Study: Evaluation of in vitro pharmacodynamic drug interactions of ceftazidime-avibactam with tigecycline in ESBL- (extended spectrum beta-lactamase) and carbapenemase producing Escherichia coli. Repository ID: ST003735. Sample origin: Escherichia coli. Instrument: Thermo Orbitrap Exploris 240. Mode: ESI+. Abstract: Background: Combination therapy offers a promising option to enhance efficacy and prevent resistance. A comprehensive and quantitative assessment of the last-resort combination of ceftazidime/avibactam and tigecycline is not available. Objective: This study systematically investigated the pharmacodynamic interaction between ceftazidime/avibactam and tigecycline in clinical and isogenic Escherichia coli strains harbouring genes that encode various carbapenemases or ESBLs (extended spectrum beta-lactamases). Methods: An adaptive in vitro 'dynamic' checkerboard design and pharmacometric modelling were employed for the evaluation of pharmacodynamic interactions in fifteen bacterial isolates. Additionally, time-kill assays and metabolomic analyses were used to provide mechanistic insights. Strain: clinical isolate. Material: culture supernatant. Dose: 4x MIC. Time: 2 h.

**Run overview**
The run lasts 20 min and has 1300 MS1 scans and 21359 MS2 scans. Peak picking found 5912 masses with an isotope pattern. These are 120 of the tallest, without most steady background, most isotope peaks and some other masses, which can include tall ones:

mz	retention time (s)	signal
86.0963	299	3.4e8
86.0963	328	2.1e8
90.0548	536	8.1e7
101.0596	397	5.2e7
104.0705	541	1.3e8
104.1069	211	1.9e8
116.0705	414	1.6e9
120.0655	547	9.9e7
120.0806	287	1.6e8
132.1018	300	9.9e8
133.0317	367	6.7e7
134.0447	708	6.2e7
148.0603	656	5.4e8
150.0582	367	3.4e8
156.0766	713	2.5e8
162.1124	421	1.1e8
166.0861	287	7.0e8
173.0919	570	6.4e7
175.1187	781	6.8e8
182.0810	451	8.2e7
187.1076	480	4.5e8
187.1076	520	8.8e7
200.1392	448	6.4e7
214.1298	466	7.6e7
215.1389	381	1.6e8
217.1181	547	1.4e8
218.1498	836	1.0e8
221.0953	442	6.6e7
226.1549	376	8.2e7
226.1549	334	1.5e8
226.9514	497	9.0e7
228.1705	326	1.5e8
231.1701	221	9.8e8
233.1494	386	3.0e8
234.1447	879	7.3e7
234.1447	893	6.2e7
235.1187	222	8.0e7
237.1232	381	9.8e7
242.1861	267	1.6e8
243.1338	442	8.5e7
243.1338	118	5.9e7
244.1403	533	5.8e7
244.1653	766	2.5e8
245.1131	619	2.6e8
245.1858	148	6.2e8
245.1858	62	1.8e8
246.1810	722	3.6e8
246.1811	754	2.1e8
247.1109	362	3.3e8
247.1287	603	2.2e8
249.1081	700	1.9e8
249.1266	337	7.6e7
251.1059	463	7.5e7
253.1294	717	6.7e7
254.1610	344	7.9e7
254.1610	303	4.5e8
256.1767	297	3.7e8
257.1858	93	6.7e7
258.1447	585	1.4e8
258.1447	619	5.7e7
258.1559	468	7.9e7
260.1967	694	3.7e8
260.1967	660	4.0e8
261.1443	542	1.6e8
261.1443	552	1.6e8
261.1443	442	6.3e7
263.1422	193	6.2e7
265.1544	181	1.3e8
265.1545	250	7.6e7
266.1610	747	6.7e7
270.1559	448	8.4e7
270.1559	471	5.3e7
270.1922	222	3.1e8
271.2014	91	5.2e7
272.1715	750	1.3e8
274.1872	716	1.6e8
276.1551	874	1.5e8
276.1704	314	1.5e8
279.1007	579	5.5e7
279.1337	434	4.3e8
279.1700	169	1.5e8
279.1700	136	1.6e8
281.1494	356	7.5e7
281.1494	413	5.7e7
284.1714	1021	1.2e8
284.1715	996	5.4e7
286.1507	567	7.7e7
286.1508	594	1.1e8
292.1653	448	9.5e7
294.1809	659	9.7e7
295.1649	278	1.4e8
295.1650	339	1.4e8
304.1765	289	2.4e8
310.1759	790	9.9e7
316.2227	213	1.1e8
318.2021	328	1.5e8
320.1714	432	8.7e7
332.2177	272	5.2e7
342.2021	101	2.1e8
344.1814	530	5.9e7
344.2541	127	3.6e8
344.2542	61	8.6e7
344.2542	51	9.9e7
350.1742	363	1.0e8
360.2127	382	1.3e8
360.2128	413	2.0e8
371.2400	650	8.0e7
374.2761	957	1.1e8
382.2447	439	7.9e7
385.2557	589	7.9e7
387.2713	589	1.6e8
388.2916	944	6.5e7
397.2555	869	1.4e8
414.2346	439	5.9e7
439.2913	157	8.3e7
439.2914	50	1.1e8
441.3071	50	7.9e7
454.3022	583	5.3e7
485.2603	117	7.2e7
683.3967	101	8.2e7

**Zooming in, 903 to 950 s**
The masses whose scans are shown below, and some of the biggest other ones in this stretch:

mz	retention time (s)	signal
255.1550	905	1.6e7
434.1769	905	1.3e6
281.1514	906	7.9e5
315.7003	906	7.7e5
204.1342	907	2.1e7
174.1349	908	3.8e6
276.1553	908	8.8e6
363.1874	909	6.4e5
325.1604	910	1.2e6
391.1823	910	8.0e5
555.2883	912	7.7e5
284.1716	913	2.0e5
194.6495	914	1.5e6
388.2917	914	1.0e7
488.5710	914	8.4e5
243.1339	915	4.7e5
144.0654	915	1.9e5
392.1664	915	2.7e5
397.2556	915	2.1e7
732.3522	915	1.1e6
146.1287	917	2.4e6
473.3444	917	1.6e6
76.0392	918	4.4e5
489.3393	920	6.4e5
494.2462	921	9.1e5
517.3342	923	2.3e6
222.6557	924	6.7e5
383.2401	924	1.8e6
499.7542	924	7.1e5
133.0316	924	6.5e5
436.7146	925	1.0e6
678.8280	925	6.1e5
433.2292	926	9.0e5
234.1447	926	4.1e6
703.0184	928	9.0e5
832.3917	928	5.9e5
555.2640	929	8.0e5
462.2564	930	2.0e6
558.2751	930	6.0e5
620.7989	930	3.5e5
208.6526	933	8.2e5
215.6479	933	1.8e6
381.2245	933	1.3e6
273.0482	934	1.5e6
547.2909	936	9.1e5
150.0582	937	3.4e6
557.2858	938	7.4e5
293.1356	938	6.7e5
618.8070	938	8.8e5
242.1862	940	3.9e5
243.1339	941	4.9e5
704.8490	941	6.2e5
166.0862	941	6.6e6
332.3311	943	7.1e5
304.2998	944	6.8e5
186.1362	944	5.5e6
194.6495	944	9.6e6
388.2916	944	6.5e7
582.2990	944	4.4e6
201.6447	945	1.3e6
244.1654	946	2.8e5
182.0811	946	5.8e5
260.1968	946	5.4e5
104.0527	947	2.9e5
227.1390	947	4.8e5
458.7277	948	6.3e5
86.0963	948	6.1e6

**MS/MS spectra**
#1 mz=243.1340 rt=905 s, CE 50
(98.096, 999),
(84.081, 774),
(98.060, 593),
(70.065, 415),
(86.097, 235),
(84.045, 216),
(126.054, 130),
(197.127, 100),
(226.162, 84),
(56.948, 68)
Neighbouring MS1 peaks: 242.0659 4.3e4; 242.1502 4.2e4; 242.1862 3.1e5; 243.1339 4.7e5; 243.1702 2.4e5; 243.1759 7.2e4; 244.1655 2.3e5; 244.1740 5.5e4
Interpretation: Composition C11H19N2O4+; not identified further.
Fragment ions: 70.065 = C4H8N+ (loss of C7H11NO4); 84.045 = C4H6NO+ (loss of C7H13NO3); 84.081 = C5H10N+ (loss of C6H9NO4); 86.097 = C5H12N+ (loss of C6H7NO4); 98.060 = C5H8NO+ (loss of C6H11NO3); 98.096 = C6H12N+ (loss of C5H7NO4); 126.054 = C6H8NO2+ (loss of C5H11NO2)

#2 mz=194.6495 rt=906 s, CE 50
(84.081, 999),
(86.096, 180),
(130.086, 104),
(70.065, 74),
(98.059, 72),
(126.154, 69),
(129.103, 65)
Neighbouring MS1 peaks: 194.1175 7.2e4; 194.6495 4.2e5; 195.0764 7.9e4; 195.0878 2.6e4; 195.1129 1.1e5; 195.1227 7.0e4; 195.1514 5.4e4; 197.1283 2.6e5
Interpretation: No formula scored well. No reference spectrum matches.

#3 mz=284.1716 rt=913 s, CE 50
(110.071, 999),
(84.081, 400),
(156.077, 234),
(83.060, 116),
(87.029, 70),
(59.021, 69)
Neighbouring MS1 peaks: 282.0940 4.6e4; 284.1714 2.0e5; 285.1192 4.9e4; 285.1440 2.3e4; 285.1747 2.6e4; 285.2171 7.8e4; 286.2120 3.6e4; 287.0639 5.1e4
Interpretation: [M+H]+ of C12H21N5O3; probably lysylhistidine, NCCCCC(N)C(=O)NC(Cc1cnc[nH]1)C(=O)O or a near isomer. Class: Carboxylic acids and derivatives.
Fragment ions: 83.060 = C4H7N2+; 84.081 = C5H10N+; 110.071 = C5H8N3+ (loss of C7H14N2O3); 156.077 = C6H10N3O2+ (loss of C6H12N2O)

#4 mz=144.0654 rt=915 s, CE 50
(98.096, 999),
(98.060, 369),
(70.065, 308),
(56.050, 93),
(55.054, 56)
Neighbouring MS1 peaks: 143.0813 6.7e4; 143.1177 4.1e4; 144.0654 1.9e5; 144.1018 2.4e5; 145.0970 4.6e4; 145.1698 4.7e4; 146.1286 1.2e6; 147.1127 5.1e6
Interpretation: C6H10NO3+; most likely C6H9NO3 as [M+H]+. No structure assigned. Some main peaks are unassigned, so the spectrum may be mixed. The spectrum may be mixed.

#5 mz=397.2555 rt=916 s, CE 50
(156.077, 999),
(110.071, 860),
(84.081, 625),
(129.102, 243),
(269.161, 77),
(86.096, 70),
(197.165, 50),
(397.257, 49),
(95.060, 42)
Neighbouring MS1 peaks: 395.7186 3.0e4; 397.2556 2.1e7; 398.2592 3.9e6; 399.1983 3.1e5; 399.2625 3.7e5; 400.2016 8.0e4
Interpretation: Tentatively CC(C)CC(NC(=O)C(Cc1cnc[nH]1)NC(=O)C(N)CCCCN)C(=O)O or a related isomer (C18H32N6O4, [M+H]+). Class: Polypeptides.
Fragment ions: 84.081 = C5H10N+; 86.096 = C5H12N+; 95.060 = C5H7N2+; 110.071 = C5H8N3+; 129.102 = C6H13N2O+; 156.077 = C6H10N3O2+; 197.165 = C11H21N2O+; 269.161 = C12H21N4O3+ (loss of C6H12N2O); 397.257 = C18H33N6O4+ precursor

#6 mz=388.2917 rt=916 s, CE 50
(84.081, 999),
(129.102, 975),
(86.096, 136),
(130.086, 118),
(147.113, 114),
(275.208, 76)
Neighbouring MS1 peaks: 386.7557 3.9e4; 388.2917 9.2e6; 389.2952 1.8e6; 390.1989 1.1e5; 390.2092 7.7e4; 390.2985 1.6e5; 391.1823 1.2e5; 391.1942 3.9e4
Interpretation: C18H38N5O4+; most likely C18H37N5O4 as [M+H]+. No structure assigned.
Fragment ions: 84.081 = C5H10N+; 86.096 = C5H12N+; 129.102 = C6H13N2O+; 130.086 = C6H12NO2+; 147.113 = C6H15N2O2+; 275.208 = C12H27N4O3+ (loss of C6H11NO)
Candidates for C18H37N5O4 [M+H]+, with the chance of each: lysylleucyllysine, CC(C)CC(NC(=O)C(N)CCCCN)C(=O)NC(CCCCN)C(=O)O 13%; leucyllysyllysine, CC(C)CC(N)C(=O)NC(CCCCN)C(=O)NC(CCCCN)C(=O)O 4%; lysylisoleucyllysine, CCC(C)C(NC(=O)C(N)CCCCN)C(=O)NC(CCCCN)C(=O)O 4%; none of these 79%

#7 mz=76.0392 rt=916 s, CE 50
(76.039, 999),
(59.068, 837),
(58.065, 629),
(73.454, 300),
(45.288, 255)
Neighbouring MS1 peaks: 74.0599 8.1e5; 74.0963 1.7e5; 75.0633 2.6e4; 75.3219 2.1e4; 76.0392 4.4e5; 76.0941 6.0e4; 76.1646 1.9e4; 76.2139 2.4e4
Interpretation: Best ion formula, uncertain: C2H6NO2+. Some main peaks are unassigned, so the spectrum may be mixed.

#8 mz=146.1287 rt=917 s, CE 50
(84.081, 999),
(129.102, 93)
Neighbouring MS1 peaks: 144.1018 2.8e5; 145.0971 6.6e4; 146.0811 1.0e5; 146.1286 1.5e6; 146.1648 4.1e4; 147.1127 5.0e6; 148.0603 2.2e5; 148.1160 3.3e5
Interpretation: [M+H]+ of C6H15N3O; best candidate, uncertain: Lysinamide, NCCCCC(N)C(N)=O. Class: Carboxylic acids and derivatives.
Fragment ions: 84.081 = C5H10N+ (loss of CH6N2O); 129.102 = C6H13N2O+ (loss of NH3)
Candidates for C6H15N3O [M+H]+, with the chance of each: Lysinamide, NCCCCC(N)C(N)=O 67%; none of these 33%

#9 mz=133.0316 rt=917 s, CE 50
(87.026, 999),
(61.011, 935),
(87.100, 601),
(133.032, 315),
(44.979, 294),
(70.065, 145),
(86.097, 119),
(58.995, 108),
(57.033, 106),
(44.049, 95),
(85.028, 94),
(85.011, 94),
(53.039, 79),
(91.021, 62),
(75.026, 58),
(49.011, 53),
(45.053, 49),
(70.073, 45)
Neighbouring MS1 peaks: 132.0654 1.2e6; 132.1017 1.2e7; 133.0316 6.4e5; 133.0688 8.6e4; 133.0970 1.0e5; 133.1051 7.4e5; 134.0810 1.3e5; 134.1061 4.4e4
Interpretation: Losses from the precursor: CH2O2 to 87.026. Low-mass fragments fit 85.028 C4H5O2+, 57.033 C3H5O+, 53.039 C4H5+. No formula scored well. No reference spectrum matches. The spectrum may be mixed.

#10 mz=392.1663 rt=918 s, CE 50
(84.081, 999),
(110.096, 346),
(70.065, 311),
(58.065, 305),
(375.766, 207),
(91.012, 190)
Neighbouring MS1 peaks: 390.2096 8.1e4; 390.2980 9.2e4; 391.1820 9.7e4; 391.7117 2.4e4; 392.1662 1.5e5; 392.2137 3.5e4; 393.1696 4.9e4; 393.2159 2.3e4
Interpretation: Ranked ion formulas (unconfirmed): C15H26N3O9+, score 0.87. If right, neutral C15H25N3O9, [M+H]+. If C15H26N3O9+: assigned product ions: 110.096 C7H12N+, 84.081 C5H10N+, 70.065 C4H8N+, 58.065 C3H8N+. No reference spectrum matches.

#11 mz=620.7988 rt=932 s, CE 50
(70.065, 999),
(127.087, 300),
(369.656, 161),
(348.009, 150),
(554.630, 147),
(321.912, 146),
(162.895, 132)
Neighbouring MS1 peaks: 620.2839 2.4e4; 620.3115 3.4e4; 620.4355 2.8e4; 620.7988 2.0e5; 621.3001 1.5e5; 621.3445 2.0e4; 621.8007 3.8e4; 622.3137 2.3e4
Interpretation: Low-mass fragments fit 127.087 C6H11N2O+, 70.065 C4H8N+. Possible markers: 70.065 (proline immonium). No formula scored well. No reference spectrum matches.

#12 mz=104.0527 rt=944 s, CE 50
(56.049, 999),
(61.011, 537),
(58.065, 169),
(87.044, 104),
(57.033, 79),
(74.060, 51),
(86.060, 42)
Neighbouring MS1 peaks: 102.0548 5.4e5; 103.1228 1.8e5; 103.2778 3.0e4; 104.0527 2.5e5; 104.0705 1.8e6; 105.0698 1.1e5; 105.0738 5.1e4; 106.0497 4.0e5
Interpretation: Composition C4H10NS+; not identified further. May be an in-source fragment.
Fragment ions: 56.049 = C3H6N+ (loss of CH4S); 58.065 = C3H8N+ (loss of CH2S); 61.011 = C2H5S+ (loss of C2H5N)

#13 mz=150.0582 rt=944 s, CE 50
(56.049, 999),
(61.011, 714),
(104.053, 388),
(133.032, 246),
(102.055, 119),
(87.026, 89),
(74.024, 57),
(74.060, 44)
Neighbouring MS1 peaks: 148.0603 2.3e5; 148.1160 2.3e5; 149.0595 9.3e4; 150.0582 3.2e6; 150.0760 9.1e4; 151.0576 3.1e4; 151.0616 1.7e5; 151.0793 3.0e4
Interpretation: Neutral formula C5H11NO2S ([M+H]+); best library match Methionine, SMILES CSCCC(N)C(=O)O.
Fragment ions: 56.049 = C3H6N+ (loss of C2H6O2S); 61.011 = C2H5S+ (loss of C3H7NO2); 74.024 = C2H4NO2+ (loss of C3H8S); 74.060 = C3H8NO+ (loss of C2H4OS); 87.026 = C4H7S+ (loss of CH5NO2); 102.055 = C4H8NO2+ (loss of CH4S); 104.053 = C4H10NS+ (loss of CH2O2); 133.032 = C5H9O2S+ (loss of NH3)

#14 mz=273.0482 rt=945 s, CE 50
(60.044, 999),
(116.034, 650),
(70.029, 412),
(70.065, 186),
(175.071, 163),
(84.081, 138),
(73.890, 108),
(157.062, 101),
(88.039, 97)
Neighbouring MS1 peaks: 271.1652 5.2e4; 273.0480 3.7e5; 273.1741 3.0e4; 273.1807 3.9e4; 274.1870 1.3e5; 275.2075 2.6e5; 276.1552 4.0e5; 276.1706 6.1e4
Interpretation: C6H14N2O8P+; most likely C6H13N2O8P as [M+H]+. No structure assigned.
Fragment ions: 60.044 = C2H6NO+; 70.029 = C3H4NO+; 70.065 = C4H8N+; 84.081 = C5H10N+ (loss of CH4NO8P); 88.039 = C3H6NO2+ (loss of C3H8NO6P); 116.034 = C4H6NO3+ (loss of C2H8NO5P); 157.062 = C4H14O4P+ (loss of C2N2O4); 175.071 = C6H11N2O4+ (loss of H3PO4)
Candidates for C6H13N2O8P [M+H]+, with the chance of each: NC(CO)C(=O)NC(COP(=O)(O)O)C(=O)O (in silico) 13%; NC(COP(=O)(O)O)C(=O)NC(CO)C(=O)O (in silico) 7%; none of these 80%

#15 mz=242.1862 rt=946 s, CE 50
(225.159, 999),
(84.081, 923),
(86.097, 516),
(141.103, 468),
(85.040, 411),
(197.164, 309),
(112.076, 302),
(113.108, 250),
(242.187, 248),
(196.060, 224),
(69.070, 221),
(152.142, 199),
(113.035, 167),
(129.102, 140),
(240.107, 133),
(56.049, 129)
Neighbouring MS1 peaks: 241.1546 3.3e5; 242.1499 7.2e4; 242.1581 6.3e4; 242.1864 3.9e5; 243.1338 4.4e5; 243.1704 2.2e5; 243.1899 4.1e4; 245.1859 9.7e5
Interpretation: C12H24N3O2+; most likely C12H23N3O2 as [M+H]+. No structure assigned.
Fragment ions: 56.049 = C3H6N+ (loss of C9H18N2O2); 69.070 = C5H9+ (loss of C7H15N3O2); 84.081 = C5H10N+ (loss of C7H14N2O2); 85.040 = C3H5N2O+ (loss of C9H19NO); 86.097 = C5H12N+ (loss of C7H12N2O2); 112.076 = C6H10NO+ (loss of C6H14N2O); 113.035 = C4H5N2O2+ (loss of C8H19N); 113.108 = C6H13N2+ (loss of C6H11NO2); 129.102 = C6H13N2O+ (loss of C6H11NO); 141.103 = C7H13N2O+ (loss of C5H11NO); 152.142 = C10H18N+ (loss of C2H6N2O2); 197.164 = C11H21N2O+ (loss of CH3NO); 225.159 = C12H21N2O2+ (loss of NH3); 242.187 = C12H24N3O2+ precursor
Candidates for C12H23N3O2 [M+H]+, with the chance of each: 3-(4-aminobutyl)-6-(2-methylpropyl)piperazine-2,5-dione, CC(C)CC1NC(=O)C(CCCCN)NC1=O 34%; 3-(4-aminobutyl)-6-[(2S)-butan-2-yl]piperazine-2,5-dione, CCC(C)C1NC(=O)C(CCCCN)NC1=O (in silico) 12%; none of these 54%

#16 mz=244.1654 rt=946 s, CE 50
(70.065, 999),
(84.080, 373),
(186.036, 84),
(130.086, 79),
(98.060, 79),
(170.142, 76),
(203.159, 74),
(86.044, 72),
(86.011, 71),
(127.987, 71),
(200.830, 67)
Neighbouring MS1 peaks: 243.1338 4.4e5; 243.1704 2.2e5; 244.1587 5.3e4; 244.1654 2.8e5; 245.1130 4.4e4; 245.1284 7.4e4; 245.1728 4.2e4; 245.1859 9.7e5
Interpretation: Composition C11H22N3O3+; not identified further. Class: Carboxylic acids and derivatives.
Fragment ions: 70.065 = C4H8N+ (loss of C7H14N2O3); 84.080 = C5H10N+ (loss of C6H12N2O3); 98.060 = C5H8NO+ (loss of C6H14N2O2); 130.086 = C6H12NO2+ (loss of C5H10N2O)

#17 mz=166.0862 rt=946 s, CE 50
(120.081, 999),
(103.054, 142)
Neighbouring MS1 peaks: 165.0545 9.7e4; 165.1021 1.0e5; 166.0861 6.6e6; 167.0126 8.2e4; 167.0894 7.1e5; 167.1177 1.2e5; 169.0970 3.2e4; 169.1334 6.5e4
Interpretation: Neutral formula C9H11NO2 ([M+H]+); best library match Phenylalanine, SMILES c1ccccc1CC(N)C(=O)O.
Fragment ions: 103.054 = C8H7+ (loss of CH5NO2); 120.081 = C8H10N+ (loss of CH2O2)

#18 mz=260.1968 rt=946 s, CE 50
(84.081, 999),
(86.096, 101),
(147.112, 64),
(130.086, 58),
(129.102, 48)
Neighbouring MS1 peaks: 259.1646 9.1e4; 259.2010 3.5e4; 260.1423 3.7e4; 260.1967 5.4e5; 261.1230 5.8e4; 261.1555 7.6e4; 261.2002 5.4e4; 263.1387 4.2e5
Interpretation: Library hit: H-Lys-Leu-OH; C12H25N3O3; [M+H]+; C(=O)(NC(CC(C)C)C(=O)O)C(N)CCCCN. No standard was run, so an isomer is possible.
Fragment ions: 84.081 = C5H10N+ (loss of C7H16N2O3); 86.096 = C5H12N+ (loss of C7H14N2O3); 129.102 = C6H13N2O+ (loss of C6H13NO2); 130.086 = C6H12NO2+ (loss of C6H14N2O); 147.112 = C6H15N2O2+ (loss of C6H11NO)

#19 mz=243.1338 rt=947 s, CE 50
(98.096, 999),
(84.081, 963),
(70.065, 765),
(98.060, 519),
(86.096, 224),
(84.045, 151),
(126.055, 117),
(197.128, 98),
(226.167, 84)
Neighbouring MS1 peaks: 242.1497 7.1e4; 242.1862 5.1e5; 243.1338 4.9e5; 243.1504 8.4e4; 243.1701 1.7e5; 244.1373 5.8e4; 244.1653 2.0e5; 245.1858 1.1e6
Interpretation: Composition C11H19N2O4+; not identified further.
Fragment ions: 70.065 = C4H8N+ (loss of C7H11NO4); 84.045 = C4H6NO+ (loss of C7H13NO3); 84.081 = C5H10N+ (loss of C6H9NO4); 86.096 = C5H12N+ (loss of C6H7NO4); 98.060 = C5H8NO+ (loss of C6H11NO3); 98.096 = C6H12N+ (loss of C5H7NO4); 126.055 = C6H8NO2+ (loss of C5H11NO2); 197.128 = C10H17N2O2+ (loss of CH2O2)

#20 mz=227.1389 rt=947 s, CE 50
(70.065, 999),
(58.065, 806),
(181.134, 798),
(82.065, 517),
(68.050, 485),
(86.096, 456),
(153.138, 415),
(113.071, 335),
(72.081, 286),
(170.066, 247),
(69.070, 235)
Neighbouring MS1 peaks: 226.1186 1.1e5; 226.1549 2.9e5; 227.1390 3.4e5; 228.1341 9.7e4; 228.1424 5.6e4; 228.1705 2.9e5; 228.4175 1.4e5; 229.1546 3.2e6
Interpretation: C11H19N2O3+; most likely C11H18N2O3 as [M+H]+. No structure assigned. Class: Carboxylic acids and derivatives.
Fragment ions: 58.065 = C3H8N+ (loss of C8H11NO3); 68.050 = C4H6N+ (loss of C7H13NO3); 69.070 = C5H9+ (loss of C6H10N2O3); 70.065 = C4H8N+ (loss of C7H11NO3); 72.081 = C4H10N+ (loss of C7H9NO3); 82.065 = C5H8N+ (loss of C6H11NO3); 86.096 = C5H12N+ (loss of C6H7NO3); 113.071 = C5H9N2O+ (loss of C6H10O2); 153.138 = C9H17N2+ (loss of C2H2O3); 181.134 = C10H17N2O+ (loss of CH2O2)
Candidates for C11H18N2O3 [M+H]+, with the chance of each: cyclo(L-Leu-L-4-Hyp), CC(C)CC1NC(=O)C2CC(O)CN2C1=O 12%; CC(C)CC1NC(=O)C2C(O)CCN2C1=O 10%; CCC(C)C1NC(=O)C2C(O)CCN2C1=O 7%; CCC(C)C1NC(=O)C2CCC(O)N2C1=O 4%; Staphyloamide A, CCC(C)C1NC(=O)C2(O)CCCN2C1=O 4%; none of these 63%

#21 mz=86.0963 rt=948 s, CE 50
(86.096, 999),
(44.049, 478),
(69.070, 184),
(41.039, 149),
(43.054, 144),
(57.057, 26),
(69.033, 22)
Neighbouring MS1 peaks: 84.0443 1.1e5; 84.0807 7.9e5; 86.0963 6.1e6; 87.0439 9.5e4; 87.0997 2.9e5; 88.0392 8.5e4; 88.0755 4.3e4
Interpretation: Composition C5H12N+; not identified further. May be an in-source fragment.
Fragment ions: 41.039 = C3H5+ (loss of C2H7N); 43.054 = C3H7+ (loss of C2H5N); 44.049 = C2H6N+ (loss of C3H6); 69.070 = C5H9+ (loss of NH3); 86.096 = C5H12N+ precursor

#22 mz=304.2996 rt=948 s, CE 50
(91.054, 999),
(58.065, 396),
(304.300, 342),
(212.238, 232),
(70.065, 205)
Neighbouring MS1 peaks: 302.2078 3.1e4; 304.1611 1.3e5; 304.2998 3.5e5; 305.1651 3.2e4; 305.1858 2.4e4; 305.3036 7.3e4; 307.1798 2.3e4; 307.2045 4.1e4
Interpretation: Composition C21H38N+; not identified further. Class: Benzene and substituted derivatives.
Fragment ions: 58.065 = C3H8N+; 70.065 = C4H8N+; 91.054 = C7H7+; 212.238 = C14H30N+ (loss of C7H8); 304.300 = C21H38N+ precursor

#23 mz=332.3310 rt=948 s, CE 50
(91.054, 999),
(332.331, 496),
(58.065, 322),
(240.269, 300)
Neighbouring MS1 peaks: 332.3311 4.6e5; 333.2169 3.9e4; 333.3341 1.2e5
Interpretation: Composition C23H42N+; not identified further. Class: Benzene and substituted derivatives.
Fragment ions: 58.065 = C3H8N+; 91.054 = C7H7+; 240.269 = C16H34N+ (loss of C7H8); 332.331 = C23H42N+ precursor

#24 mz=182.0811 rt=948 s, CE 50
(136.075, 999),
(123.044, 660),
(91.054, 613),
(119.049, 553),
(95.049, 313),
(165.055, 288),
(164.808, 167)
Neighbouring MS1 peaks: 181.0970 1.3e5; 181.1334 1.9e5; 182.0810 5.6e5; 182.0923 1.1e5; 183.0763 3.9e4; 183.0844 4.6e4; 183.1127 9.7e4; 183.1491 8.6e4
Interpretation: Neutral formula C9H11NO3 ([M+H]+); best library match Tyrosine, SMILES c1(CC(N)C(=O)O)ccc(O)cc1. Class: Carboxylic acids and derivatives.
Fragment ions: 91.054 = C7H7+ (loss of C2H5NO3); 95.049 = C6H7O+ (loss of C3H5NO2); 119.049 = C8H7O+ (loss of CH5NO2); 123.044 = C7H7O2+ (loss of C2H5NO); 136.075 = C8H10NO+ (loss of CH2O2); 165.055 = C9H9O3+ (loss of NH3)

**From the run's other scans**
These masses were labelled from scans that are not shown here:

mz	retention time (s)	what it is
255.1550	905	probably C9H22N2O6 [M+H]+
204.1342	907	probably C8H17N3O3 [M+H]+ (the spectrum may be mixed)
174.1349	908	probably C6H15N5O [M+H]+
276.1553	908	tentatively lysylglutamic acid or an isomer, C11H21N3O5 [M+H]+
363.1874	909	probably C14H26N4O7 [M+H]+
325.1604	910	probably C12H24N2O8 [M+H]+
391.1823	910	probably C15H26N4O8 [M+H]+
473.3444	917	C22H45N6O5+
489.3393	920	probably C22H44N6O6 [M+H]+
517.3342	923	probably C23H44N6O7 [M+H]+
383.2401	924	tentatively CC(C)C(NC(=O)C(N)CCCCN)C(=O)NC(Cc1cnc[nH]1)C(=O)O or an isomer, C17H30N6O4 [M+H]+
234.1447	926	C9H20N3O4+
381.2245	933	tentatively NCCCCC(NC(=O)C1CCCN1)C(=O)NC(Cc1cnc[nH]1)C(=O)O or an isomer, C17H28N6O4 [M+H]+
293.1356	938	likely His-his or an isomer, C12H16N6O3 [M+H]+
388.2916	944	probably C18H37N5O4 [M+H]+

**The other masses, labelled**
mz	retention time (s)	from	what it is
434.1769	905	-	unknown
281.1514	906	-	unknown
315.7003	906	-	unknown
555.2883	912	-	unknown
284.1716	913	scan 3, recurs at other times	likely lysylhistidine or an isomer, C12H21N5O3 [M+H]+ (perhaps background, or a peak's tail)
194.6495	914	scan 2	unknown
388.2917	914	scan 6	probably C18H37N5O4 [M+H]+
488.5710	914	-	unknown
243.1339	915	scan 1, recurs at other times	C11H19N2O4+ (perhaps background, or a peak's tail)
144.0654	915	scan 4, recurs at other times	probably C6H9NO3 [M+H]+ (the spectrum may be mixed) (perhaps background, or a peak's tail)
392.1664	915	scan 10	unknown
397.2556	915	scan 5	tentatively CC(C)CC(NC(=O)C(Cc1cnc[nH]1)NC(=O)C(N)CCCCN)C(=O)O or an isomer, C18H32N6O4 [M+H]+
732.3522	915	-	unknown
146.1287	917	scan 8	tentatively Lysinamide, C6H15N3O [M+H]+
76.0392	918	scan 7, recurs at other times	tentatively C2H6NO2+ (the spectrum may be mixed) (perhaps background, or a peak's tail)
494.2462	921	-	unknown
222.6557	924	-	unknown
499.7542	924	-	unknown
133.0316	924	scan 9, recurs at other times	unknown (perhaps background, or a peak's tail)
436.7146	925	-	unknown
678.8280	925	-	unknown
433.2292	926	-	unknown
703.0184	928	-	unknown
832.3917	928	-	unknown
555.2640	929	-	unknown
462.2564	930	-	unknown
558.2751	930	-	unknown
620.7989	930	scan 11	unknown
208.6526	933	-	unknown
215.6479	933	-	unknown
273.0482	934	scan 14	probably C6H13N2O8P [M+H]+
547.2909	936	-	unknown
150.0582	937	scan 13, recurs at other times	putatively Methionine, C5H11NO2S [M+H]+ (perhaps background, or a peak's tail)
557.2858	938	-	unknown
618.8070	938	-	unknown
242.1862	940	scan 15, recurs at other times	probably C12H23N3O2 [M+H]+ (perhaps background, or a peak's tail)
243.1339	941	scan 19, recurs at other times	C11H19N2O4+ (perhaps background, or a peak's tail)
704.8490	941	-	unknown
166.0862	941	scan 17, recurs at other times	putatively Phenylalanine, C9H11NO2 [M+H]+ (perhaps background, or a peak's tail)
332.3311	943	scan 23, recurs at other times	C23H42N+ (perhaps background, or a peak's tail)
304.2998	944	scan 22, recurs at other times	C21H38N+ (perhaps background, or a peak's tail)
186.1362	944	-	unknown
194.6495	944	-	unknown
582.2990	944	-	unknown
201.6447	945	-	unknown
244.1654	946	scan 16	C11H22N3O3+
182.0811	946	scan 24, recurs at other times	putatively Tyrosine, C9H11NO3 [M+H]+ (perhaps background, or a peak's tail)
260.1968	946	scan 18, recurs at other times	putatively H-Lys-Leu-OH or an isomer, C12H25N3O3 [M+H]+ (perhaps background, or a peak's tail)
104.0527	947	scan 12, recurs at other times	C4H10NS+ (perhaps background, or a peak's tail)
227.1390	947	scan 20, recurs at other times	probably C11H18N2O3 [M+H]+ (perhaps background, or a peak's tail)
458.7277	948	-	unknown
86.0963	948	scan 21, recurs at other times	C5H12N+ (perhaps background, or a peak's tail)